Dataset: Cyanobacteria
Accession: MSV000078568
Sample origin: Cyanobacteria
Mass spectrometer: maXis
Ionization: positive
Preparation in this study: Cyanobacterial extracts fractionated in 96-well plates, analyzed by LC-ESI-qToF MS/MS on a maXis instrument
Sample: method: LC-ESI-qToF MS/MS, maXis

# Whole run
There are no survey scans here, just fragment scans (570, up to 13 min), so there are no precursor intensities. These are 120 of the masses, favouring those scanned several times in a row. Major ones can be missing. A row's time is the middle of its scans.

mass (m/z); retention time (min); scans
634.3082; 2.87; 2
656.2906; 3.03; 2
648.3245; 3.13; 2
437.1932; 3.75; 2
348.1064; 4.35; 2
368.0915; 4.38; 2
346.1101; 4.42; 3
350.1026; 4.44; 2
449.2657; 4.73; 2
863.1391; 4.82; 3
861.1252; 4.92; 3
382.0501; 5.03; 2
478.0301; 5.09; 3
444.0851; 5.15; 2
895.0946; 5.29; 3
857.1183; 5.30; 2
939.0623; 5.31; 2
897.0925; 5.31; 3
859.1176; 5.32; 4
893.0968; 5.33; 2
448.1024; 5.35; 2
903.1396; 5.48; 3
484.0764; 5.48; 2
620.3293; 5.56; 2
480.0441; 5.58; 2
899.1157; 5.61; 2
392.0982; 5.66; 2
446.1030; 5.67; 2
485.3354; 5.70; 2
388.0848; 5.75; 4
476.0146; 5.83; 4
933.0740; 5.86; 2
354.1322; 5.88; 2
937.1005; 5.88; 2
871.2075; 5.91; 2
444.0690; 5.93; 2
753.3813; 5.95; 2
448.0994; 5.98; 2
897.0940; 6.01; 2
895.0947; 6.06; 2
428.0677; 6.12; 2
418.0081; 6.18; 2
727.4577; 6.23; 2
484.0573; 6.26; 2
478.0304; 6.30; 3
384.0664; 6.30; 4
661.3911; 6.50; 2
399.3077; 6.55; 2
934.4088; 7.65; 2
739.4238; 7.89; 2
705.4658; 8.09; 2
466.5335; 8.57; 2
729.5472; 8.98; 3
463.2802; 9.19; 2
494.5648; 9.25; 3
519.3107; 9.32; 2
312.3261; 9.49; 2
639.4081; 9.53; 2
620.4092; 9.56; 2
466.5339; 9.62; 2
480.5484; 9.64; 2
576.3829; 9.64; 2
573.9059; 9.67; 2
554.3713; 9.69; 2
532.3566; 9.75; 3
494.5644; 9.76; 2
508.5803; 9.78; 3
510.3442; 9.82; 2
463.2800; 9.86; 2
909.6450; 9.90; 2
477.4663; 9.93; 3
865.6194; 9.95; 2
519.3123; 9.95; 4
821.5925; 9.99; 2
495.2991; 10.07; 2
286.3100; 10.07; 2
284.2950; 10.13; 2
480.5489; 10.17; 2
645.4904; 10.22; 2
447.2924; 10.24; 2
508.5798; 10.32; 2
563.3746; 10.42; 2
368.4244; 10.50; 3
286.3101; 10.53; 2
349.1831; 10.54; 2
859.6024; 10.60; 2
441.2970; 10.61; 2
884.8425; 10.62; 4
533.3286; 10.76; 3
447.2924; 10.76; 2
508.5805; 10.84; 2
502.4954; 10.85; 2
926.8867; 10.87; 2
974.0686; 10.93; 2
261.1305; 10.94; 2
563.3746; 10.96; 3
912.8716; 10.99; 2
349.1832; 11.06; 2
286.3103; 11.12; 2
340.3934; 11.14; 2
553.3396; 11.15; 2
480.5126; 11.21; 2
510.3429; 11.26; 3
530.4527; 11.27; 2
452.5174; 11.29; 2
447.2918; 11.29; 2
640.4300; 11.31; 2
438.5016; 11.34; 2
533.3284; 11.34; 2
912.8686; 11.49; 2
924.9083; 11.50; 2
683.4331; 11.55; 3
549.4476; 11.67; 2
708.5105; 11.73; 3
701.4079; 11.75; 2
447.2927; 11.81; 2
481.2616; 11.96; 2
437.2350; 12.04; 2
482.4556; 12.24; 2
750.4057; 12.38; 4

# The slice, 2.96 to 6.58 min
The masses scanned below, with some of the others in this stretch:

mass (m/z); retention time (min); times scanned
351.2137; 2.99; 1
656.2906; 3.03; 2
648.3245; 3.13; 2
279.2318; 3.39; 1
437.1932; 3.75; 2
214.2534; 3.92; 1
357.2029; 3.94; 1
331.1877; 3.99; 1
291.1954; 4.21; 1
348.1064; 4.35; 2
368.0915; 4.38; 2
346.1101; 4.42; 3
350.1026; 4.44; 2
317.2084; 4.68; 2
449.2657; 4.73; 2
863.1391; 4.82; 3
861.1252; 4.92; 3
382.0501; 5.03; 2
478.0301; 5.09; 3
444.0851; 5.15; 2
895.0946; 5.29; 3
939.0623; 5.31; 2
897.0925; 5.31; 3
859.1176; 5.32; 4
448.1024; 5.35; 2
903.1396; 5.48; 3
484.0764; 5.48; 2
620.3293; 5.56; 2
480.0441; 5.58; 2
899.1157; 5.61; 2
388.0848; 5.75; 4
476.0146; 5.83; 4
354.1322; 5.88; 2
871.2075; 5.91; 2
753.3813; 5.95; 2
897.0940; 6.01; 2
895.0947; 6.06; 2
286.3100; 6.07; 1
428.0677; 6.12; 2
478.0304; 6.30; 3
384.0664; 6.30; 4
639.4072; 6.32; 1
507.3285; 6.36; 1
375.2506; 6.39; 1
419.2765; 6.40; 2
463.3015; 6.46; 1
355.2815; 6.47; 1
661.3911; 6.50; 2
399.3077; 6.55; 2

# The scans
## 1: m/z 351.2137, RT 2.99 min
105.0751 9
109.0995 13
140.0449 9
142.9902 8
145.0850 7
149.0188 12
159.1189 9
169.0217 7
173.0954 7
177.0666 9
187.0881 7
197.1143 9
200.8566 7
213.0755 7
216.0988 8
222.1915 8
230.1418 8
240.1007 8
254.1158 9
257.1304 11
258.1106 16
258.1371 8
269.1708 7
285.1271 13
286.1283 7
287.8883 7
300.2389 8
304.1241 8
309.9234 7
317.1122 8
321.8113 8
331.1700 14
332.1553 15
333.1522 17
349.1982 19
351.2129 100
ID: Ion formula probably C18H32NaO5+. This ion alone may not settle the call.

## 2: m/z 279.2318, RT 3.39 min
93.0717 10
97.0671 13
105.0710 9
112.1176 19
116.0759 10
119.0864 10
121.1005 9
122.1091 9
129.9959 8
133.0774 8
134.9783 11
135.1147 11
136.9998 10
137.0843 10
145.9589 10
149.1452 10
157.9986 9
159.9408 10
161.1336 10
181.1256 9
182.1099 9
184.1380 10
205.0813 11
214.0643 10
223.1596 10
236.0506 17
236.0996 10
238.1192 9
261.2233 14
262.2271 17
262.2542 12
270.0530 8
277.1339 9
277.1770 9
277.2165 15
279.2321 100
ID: Ion formula probably C18H31O2+.

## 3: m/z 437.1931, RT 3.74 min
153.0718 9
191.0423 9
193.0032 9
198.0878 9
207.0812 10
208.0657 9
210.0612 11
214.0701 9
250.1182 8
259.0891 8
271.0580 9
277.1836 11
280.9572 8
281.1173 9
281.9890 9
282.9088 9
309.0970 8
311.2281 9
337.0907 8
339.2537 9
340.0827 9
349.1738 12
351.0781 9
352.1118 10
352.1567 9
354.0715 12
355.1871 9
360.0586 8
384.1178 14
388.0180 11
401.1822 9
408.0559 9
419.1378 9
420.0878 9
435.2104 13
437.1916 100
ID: Ion formula probably C24H30NaO6+. This ion alone may not settle the call.

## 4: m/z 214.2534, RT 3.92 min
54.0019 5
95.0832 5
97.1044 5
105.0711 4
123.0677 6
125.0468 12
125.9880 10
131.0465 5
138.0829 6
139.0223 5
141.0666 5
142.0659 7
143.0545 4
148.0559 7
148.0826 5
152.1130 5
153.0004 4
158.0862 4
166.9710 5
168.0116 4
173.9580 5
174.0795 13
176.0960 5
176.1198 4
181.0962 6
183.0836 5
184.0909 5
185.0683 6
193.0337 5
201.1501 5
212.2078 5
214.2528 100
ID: Ion formula probably C14H32N+.

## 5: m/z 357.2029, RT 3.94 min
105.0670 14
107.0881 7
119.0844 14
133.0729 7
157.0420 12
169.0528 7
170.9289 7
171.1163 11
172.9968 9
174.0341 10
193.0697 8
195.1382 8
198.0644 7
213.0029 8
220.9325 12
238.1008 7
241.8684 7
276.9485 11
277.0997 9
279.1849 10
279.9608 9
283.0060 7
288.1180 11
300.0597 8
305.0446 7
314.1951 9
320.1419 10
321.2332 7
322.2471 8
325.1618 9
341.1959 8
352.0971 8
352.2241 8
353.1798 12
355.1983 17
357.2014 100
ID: Ion formula probably C20H30NaO4+. This scan alone may not settle the call.

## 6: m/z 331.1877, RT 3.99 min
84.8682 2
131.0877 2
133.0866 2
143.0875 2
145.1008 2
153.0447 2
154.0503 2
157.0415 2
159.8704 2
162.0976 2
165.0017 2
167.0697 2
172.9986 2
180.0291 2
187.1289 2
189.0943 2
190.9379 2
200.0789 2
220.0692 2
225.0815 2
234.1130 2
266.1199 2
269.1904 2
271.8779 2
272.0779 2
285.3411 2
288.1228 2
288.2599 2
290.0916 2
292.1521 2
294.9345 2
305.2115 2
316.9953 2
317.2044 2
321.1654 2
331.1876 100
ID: Ion formula probably C18H28NaO4+. This ion alone may not settle the call.

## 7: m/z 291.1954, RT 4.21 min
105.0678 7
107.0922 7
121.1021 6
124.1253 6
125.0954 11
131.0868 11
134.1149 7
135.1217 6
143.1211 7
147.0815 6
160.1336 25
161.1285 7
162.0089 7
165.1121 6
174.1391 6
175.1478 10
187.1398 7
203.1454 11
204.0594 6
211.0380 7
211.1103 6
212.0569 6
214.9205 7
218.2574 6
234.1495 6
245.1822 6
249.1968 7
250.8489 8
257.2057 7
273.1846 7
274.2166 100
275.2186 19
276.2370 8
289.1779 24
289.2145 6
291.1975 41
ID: Ion formula probably C18H27O3+. This scan alone may not settle the call. Some main peaks are unassigned, so the spectrum may be mixed.

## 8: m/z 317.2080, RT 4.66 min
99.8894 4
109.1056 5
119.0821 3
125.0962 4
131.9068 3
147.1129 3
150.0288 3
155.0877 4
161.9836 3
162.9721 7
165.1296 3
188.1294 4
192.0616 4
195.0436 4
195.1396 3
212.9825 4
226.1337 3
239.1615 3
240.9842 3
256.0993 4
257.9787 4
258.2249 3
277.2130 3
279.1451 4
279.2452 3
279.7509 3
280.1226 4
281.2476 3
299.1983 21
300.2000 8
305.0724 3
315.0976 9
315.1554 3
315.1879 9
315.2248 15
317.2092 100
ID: Composition C18H30NaO3+; not identified further. This ion alone may not settle the call.

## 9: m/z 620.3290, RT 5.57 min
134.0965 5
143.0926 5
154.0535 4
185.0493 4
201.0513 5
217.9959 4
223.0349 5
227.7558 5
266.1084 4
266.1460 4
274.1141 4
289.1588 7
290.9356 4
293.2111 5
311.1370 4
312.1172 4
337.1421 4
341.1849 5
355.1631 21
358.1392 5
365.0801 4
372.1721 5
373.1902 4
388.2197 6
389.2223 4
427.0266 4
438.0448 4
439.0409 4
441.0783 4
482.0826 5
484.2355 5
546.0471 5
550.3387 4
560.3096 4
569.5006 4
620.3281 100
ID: Ion formula probably C33H47N3NaO7+.
Peak formulas, by exact mass: 620.3281 = C33H47N3NaO7+ precursor; 560.3096 = C31H43N3NaO5+ (loss of C2H4O2); 274.1141 = C12H17N3NaO3+; 266.1460 = C11H21N3NaO3+; 134.0965 = C9H12N+
Chance of each structure for C33H47N3O7 [M+Na]+: Yanucamide A, C#CCCCC1OC(=O)CCNC(=O)C(Cc2ccccc2)N(C)C(=O)C(C(C)C)OC(=O)C(C(C)C)NC(=O)C1(C)C (0.38); not listed (0.62)

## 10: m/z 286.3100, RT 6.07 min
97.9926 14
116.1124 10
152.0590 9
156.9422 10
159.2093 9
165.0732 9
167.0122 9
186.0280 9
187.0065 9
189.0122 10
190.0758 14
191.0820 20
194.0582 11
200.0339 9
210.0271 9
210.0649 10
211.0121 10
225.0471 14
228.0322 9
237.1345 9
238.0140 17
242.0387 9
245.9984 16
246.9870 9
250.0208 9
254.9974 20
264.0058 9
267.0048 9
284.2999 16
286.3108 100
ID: Ion formula probably C18H40NO+. This scan alone may not settle the call. Some main peaks are unassigned, so the spectrum may be mixed.

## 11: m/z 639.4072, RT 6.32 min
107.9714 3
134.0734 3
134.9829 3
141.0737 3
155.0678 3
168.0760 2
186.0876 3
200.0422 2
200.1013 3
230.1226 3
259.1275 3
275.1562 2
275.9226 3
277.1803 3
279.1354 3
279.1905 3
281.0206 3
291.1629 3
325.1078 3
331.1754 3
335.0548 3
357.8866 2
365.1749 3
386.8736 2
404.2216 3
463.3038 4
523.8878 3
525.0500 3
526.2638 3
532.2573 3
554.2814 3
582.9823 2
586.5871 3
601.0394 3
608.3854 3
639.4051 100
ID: Ion formula probably C33H60NaO10+. This ion alone may not settle the call.

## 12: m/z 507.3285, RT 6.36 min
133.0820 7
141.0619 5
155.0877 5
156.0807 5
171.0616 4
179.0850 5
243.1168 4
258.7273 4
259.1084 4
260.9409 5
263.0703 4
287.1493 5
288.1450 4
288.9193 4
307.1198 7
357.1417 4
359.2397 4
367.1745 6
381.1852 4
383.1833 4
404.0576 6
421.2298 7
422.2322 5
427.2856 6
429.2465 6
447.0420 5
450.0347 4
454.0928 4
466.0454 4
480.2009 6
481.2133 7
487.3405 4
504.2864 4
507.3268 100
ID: Ion formula probably C29H47O7+. This scan alone may not settle the call.

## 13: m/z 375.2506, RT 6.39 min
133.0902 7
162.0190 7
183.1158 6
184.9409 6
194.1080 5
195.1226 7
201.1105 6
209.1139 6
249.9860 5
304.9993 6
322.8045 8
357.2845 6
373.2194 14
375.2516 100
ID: Ion formula probably C21H36NaO4+. This ion alone may not settle the call.

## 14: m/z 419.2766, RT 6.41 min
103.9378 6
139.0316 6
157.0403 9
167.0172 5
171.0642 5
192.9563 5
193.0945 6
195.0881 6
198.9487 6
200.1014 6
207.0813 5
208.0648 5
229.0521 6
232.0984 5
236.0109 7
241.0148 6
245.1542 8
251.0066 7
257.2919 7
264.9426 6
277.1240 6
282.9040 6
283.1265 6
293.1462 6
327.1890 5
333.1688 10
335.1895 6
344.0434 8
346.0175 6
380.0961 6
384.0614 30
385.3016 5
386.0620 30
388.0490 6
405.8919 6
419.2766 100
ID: Ion formula probably C23H40NaO5+. This ion alone may not settle the call.

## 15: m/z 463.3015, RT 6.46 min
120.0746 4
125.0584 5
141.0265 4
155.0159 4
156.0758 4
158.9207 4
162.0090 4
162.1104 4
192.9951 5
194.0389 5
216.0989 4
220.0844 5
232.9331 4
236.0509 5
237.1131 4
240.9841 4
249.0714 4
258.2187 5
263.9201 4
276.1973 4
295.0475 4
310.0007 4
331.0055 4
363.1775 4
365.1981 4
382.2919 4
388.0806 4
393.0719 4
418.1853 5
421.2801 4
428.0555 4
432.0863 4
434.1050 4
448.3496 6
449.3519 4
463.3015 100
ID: Ion formula probably C25H44NaO6+. This ion alone may not settle the call.

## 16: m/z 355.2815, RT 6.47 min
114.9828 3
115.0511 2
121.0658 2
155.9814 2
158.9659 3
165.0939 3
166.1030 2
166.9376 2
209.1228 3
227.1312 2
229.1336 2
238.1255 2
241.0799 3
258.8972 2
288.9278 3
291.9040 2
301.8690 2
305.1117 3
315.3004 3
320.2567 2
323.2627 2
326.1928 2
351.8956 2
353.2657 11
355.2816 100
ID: Ion formula probably C21H39O4+. This scan alone may not settle the call.

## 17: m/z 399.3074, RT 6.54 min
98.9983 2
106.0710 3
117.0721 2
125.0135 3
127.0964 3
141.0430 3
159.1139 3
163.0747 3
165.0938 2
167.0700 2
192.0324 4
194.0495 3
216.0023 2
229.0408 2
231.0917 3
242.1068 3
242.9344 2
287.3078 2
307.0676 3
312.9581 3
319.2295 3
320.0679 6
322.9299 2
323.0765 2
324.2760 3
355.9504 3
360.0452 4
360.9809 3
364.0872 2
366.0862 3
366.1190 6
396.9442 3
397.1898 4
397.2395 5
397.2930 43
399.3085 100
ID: Ion formula probably C21H44NaO5+. This ion alone may not settle the call.

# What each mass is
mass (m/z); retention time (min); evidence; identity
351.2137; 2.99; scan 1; tentatively C18H32NaO5+
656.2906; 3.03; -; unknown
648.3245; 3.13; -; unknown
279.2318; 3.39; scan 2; tentatively C18H31O2+
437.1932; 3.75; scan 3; tentatively C24H30NaO6+
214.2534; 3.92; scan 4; tentatively C14H32N+
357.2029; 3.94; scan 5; tentatively C20H30NaO4+
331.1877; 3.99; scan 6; tentatively C18H28NaO4+
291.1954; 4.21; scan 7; tentatively C18H27O3+ (the spectrum may be mixed)
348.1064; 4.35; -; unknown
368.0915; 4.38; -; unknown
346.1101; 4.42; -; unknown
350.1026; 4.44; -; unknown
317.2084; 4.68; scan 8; probably C18H30NaO3+
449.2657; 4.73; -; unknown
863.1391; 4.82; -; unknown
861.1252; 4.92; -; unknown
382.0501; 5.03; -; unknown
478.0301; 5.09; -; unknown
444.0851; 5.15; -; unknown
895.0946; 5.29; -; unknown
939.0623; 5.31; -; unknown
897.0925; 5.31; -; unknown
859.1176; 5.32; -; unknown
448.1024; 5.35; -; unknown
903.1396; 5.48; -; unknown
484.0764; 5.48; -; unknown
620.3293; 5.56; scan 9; tentatively C33H47N3NaO7+
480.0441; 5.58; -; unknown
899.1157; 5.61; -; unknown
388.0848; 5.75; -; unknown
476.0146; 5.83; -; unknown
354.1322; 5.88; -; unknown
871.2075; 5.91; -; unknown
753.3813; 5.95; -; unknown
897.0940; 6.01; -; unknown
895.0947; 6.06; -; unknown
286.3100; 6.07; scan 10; tentatively C18H40NO+ (the spectrum may be mixed)
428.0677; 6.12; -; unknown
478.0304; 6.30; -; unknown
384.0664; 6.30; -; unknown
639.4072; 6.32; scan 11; tentatively C33H60NaO10+
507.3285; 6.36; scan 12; tentatively C29H47O7+
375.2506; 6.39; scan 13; tentatively C21H36NaO4+
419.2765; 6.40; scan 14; tentatively C23H40NaO5+
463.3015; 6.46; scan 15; tentatively C25H44NaO6+
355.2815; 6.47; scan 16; tentatively C21H39O4+
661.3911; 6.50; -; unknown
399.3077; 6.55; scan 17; tentatively C21H44NaO5+